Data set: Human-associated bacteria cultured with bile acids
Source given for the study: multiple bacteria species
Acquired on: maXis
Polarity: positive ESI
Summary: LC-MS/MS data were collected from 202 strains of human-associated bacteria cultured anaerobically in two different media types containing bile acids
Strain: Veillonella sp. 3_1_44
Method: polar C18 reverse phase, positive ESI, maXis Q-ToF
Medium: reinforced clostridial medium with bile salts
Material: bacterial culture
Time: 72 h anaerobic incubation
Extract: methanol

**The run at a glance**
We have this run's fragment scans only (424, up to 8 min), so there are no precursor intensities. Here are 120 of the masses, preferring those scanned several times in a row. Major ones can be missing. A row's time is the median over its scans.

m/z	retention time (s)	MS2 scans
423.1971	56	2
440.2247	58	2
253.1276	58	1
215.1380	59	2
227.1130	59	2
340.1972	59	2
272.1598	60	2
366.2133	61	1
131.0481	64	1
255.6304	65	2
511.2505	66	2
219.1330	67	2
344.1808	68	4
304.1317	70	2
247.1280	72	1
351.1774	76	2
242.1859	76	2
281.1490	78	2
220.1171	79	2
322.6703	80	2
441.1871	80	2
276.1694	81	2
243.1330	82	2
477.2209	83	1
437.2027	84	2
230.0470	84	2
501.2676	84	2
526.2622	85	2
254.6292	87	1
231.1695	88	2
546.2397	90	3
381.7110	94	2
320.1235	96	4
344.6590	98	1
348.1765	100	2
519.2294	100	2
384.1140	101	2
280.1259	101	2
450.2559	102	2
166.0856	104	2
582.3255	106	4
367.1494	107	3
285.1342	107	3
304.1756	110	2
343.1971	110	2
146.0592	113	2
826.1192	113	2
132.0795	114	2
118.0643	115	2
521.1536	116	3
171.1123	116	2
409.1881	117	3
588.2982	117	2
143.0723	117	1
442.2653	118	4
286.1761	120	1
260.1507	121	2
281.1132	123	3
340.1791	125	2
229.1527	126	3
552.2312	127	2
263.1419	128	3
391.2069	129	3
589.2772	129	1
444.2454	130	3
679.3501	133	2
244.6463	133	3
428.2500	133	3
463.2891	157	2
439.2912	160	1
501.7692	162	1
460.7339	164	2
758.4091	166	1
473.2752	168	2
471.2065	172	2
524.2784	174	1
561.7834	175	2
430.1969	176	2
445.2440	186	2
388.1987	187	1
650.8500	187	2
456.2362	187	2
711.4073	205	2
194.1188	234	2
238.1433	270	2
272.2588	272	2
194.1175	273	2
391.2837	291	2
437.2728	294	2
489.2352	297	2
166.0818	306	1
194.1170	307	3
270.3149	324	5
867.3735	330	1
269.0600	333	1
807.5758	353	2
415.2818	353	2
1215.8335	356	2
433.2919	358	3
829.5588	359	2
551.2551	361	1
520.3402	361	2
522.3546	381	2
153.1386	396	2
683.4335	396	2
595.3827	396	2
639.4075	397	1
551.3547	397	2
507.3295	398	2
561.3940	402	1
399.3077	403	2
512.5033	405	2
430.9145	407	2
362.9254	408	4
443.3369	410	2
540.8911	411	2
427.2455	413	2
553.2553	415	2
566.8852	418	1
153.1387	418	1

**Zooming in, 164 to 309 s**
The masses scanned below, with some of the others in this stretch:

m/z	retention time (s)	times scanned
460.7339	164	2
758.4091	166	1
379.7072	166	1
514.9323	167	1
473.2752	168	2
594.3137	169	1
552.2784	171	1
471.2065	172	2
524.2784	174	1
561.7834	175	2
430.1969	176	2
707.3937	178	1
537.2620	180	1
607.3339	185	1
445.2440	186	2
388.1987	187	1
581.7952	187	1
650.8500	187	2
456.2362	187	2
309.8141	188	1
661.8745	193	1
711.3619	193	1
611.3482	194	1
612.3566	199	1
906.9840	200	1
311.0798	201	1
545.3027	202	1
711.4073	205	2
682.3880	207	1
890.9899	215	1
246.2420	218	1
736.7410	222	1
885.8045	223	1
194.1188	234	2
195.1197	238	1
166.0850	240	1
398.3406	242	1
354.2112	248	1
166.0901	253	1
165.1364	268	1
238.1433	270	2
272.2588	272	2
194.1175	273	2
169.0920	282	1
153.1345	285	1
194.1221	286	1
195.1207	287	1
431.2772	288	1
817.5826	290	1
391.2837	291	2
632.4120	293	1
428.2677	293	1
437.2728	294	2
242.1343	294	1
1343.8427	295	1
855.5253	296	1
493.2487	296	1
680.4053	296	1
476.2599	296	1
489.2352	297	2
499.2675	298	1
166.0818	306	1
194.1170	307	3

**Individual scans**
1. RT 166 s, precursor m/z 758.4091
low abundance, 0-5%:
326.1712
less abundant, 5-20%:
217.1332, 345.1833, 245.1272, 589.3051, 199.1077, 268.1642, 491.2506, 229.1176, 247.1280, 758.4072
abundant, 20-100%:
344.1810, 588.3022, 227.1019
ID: C37H56N7O10+; most likely C37H55N7O10 as [M+H]+. No structure assigned. Likely class: Carboxylic acids and derivatives.
Possible structures for C37H55N7O10 [M+H]+ (probability):
CC(NC(=O)C(N)C(C)C)C(=O)N1CCCC1C(=O)NC(Cc1ccccc1)C(=O)N1CCCC1C(=O)NC(CCC(=O)O)C(=O)NC(C(=O)O)C(C)C (in silico), p=0.22
not listed, p=0.78
Peak assignments:
758.4072 precursor
491.2506 C24H35N4O7+
247.1280 C10H19N2O5+
229.1176 C10H17N2O4+
227.1019 C10H15N2O4+
217.1332 C13H17N2O+
199.1077 C9H15N2O3+

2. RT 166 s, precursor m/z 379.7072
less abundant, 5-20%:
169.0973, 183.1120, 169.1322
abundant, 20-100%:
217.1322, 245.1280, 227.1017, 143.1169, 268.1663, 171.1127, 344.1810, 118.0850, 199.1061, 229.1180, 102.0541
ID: By mass alone: 102.0541 C4H8NO2+.

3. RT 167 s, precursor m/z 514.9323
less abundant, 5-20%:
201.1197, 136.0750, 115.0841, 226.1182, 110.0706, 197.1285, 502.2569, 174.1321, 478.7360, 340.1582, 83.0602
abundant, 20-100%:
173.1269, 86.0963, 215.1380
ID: By mass alone: 110.0706 C5H8N3+, 86.0963 C5H12N+, 83.0602 C4H7N2+.

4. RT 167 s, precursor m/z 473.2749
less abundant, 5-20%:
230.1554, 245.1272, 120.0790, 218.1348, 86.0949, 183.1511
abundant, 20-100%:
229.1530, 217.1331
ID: C25H37N4O5+; most likely C25H36N4O5 as [M+H]+. No structure assigned.

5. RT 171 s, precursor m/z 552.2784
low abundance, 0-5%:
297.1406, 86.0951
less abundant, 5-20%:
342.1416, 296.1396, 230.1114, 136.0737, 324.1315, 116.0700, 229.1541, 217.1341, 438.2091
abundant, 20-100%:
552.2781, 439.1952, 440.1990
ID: [M+Na]+ of C27H39N5O6; a weak lead is CCC(C)C(NC(=O)C1CCCN1C(=O)C(Cc1ccccc1)NC(=O)C1CCCN1C(=O)CN)C(=O)O or something close to it.
Possible structures for C27H39N5O6 [M+Na]+ (probability):
CCC(C)C(NC(=O)C1CCCN1C(=O)C(Cc1ccccc1)NC(=O)C1CCCN1C(=O)CN)C(=O)O, p=0.11
CC(C)CC(NC(=O)C1CCCN1C(=O)C(Cc1ccccc1)NC(=O)C1CCCN1C(=O)CN)C(=O)O, p=0.05
not listed, p=0.84
Peak assignments:
552.2781 precursor
438.2091 C21H29N5NaO4+
230.1114 C7H17N3NaO4+
229.1541 C11H21N2O3+
217.1341 C13H17N2O+
136.0737 C6H11NNaO+
116.0700 C5H10NO2+

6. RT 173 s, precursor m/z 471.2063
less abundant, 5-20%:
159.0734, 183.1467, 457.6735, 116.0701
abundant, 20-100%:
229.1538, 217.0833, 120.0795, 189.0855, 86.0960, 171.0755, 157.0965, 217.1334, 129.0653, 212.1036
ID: By mass alone: 129.0653 C5H9N2O2+, 116.0701 C5H10NO2+, 86.0960 C5H12N+.

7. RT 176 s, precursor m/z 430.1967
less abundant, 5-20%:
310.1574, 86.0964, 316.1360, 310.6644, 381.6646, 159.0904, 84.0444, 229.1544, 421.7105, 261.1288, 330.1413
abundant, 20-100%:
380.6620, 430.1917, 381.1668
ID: By mass alone: 86.0964 C5H12N+, 84.0444 C4H6NO+.

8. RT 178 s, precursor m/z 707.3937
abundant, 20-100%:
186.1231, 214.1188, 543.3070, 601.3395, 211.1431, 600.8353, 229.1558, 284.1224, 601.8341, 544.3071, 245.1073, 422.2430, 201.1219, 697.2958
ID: Not annotated.

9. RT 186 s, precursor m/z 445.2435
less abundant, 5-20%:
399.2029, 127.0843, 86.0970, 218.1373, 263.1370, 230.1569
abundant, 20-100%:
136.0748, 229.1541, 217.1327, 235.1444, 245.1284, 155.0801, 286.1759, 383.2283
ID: Mass differences fit C2H6O to 399.2029. By mass alone: 86.0970 C5H12N+.

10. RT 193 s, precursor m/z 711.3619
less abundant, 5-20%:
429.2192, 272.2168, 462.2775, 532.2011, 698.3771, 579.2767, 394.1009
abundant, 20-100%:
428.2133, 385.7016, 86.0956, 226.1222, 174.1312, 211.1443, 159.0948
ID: By mass alone: 86.0956 C5H12N+.

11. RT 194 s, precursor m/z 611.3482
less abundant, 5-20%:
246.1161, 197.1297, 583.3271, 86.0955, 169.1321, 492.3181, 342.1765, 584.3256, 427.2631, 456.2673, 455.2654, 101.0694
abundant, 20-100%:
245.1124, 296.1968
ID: By mass alone: 86.0955 C5H12N+.

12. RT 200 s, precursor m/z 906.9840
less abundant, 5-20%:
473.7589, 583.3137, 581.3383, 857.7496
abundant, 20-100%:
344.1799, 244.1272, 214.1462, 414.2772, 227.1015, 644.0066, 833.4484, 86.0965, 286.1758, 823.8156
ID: By mass alone: 86.0965 C5H12N+.

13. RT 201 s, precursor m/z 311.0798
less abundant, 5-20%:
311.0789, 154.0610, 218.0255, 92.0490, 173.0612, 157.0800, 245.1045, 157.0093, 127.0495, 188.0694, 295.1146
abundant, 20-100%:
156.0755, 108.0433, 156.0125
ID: [M+H]+ of C12H14N4O4S, probably Sulfadimethoxine, COc1cc(NS(=O)(=O)c2ccc(N)cc2)nc(OC)n1.

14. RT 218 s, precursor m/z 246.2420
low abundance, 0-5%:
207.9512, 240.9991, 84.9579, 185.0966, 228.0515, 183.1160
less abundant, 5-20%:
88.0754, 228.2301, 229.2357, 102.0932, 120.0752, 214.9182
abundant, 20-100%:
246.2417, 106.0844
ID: Best ion formula, uncertain: C14H32NO2+.

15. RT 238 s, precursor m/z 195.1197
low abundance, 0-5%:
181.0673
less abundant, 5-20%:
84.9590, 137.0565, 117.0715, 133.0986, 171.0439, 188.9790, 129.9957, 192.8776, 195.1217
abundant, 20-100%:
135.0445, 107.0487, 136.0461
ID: Composition C11H16NO2+; not identified further. The selected precursor is its M+1 isotope peak.

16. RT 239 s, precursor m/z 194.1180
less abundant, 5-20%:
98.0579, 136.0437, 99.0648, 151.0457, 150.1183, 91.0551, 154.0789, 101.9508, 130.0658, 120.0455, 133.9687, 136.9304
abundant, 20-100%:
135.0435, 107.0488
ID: Composition C11H16NO2+; not identified further. This scan alone may not settle the call.
Peak assignments:
135.0435 C8H7O2+ (C3H9N lost)
130.0658 C9H8N+
107.0488 C7H7O+ (C4H9NO lost)
91.0551 C7H7+

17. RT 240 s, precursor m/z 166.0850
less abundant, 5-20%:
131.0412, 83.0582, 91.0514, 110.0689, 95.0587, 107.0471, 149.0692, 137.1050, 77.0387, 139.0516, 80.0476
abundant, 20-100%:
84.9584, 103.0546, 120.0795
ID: Mass differences fit CH2O2 to 120.0795. By mass alone: 103.0546 C8H7+, 77.0387 C6H5+.

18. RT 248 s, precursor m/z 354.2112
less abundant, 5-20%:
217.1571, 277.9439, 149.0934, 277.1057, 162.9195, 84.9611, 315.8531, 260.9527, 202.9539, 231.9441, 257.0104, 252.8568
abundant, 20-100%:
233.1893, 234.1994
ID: Best ion formula, uncertain: C19H32NO3S+. This scan alone may not settle the call.
Peak assignments:
233.1893 C16H25O+

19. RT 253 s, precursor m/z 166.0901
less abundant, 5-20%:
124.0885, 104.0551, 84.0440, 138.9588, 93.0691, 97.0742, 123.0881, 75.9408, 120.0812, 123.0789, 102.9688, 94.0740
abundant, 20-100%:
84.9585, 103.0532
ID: Unassigned.

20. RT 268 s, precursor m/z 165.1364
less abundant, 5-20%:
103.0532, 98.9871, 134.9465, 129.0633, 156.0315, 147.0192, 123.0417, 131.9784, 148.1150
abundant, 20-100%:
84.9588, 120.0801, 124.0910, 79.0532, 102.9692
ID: By mass alone: 120.0801 C8H10N+.

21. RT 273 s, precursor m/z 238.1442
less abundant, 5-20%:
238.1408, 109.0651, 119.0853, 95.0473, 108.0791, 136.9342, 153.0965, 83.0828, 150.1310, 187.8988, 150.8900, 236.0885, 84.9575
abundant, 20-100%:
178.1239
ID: Composition C13H20NO3+; not identified further. This scan alone may not settle the call.

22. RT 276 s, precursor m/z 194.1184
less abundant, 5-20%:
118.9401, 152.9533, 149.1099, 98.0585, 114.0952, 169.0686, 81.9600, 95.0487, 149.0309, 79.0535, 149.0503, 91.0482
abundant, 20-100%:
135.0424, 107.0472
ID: Composition C11H16NO2+; not identified further. This scan alone may not settle the call. Some main peaks are unassigned, so the spectrum may be mixed.

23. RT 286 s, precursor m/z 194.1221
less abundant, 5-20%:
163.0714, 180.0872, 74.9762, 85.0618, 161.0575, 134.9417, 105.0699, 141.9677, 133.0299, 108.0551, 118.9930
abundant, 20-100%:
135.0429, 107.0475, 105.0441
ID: Unknown.

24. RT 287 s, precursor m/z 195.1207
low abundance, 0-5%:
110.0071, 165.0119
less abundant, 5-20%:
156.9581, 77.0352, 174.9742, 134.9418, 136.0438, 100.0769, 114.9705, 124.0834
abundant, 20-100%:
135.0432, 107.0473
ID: Composition C11H16NO2+; not identified further. The selected precursor is its M+1 isotope peak.

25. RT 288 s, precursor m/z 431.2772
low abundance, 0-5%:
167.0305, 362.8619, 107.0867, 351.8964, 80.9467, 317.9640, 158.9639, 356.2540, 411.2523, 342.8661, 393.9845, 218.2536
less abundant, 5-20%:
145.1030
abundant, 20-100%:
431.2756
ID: Best ion formula, uncertain: C24H40NaO5+. This scan alone may not settle the call.

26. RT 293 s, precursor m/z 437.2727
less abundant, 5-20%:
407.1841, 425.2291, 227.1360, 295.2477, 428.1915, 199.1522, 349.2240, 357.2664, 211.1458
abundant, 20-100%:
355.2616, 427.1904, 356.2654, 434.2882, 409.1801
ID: Best ion formula, uncertain: C25H41O4S+. This scan alone may not settle the call. Some main peaks are unassigned, so the spectrum may be mixed.

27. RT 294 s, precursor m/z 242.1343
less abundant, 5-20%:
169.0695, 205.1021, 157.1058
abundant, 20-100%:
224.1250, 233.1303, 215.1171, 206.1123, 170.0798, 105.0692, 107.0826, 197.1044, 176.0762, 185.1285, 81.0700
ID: Mass differences fit 2 H2O to 206.1123. By mass alone: 81.0700 C6H9+.

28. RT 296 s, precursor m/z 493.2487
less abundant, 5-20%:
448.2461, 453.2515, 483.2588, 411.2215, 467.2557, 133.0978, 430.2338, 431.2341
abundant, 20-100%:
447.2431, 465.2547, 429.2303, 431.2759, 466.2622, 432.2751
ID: Mass differences fit CO to 465.2547, CH2O2 to 447.2431. Tentative formulas, best first: C24H37N4O5S+, score 0.20.

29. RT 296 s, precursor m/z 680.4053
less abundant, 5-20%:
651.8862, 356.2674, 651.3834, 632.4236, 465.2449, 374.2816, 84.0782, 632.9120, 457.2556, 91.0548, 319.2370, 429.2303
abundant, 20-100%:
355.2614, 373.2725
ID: Best ion formula, uncertain: C36H58NO11+. This scan alone may not settle the call.
Peak assignments:
457.2556 C27H37O6+
373.2725 C24H37O3+
355.2614 C24H35O2+
91.0548 C7H7+

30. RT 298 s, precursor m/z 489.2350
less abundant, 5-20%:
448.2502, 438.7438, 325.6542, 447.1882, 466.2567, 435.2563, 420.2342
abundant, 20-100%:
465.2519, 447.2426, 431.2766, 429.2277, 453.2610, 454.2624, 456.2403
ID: Mass differences fit C3H6 to 447.1882.

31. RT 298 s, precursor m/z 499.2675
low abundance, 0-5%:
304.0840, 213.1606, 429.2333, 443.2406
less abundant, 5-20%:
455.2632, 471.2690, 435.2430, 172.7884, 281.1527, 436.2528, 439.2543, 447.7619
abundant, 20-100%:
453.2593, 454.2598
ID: Best ion formula, uncertain: C27H40NaO7+.
Peak assignments:
471.2690 C26H40NaO6+ (CO lost)
453.2593 C26H38NaO5+ (CH2O2 lost)

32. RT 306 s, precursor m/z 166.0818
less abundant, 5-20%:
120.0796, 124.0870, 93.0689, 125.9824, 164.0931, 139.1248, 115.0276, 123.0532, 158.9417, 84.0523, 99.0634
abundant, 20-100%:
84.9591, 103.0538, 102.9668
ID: Unknown.

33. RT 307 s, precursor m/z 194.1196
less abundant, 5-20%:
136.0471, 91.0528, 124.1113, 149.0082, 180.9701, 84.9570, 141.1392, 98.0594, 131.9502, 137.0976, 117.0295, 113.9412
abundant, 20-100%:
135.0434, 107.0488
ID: No confident match or formula.

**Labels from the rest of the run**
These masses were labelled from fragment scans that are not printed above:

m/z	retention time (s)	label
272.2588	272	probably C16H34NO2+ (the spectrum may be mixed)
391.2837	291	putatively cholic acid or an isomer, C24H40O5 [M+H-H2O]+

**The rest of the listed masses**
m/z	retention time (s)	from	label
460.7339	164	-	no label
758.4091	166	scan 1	probably C37H55N7O10 [M+H]+
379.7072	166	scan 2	no label
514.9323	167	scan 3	no label
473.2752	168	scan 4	probably C25H36N4O5 [M+H]+
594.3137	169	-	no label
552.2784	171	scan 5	tentatively CCC(C)C(NC(=O)C1CCCN1C(=O)C(Cc1ccccc1)NC(=O)C1CCCN1C(=O)CN)C(=O)O or an isomer, C27H39N5O6 [M+Na]+
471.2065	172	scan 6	no label
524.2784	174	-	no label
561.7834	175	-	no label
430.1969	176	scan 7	no label
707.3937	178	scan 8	no label
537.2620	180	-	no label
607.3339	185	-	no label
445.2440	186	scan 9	no label
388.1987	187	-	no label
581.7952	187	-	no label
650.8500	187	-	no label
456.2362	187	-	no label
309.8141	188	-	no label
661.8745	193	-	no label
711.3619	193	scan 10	no label
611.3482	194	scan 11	no label
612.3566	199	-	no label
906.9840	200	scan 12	no label
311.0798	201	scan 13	likely Sulfadimethoxine, C12H14N4O4S [M+H]+, often an added standard
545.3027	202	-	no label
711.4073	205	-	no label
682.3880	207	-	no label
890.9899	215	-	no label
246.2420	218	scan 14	tentatively C14H32NO2+
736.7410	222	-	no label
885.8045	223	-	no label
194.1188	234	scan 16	probably C11H16NO2+
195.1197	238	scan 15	perhaps an isotope peak of C11H16NO2+
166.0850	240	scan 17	no label
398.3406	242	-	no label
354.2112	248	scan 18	tentatively C19H32NO3S+
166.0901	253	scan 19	no label
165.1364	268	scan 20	no label
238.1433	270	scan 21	probably C13H20NO3+
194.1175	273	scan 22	probably C11H16NO2+ (the spectrum may be mixed)
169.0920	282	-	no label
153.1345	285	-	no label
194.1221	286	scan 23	no label
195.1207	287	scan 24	perhaps an isotope peak of C11H16NO2+
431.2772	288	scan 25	tentatively C24H40NaO5+
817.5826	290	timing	probably [2M+H]+ of the molecule that gives 391.2837 (putatively cholic acid or an isomer)
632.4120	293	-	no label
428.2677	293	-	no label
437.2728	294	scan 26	tentatively C25H41O4S+ (the spectrum may be mixed)
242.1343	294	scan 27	no label
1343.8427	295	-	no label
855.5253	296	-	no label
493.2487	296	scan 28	no label
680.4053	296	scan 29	tentatively C36H58NO11+
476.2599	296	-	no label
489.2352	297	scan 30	no label
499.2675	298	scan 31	tentatively C27H40NaO7+
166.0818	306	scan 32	no label
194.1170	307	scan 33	no label

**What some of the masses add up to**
- At 291 s, 2 masses probably come from one molecule, putatively cholic acid or an isomer (C24H40O5): 391.2837 [M+H-H2O]+ and 817.5826 [2M+H]+.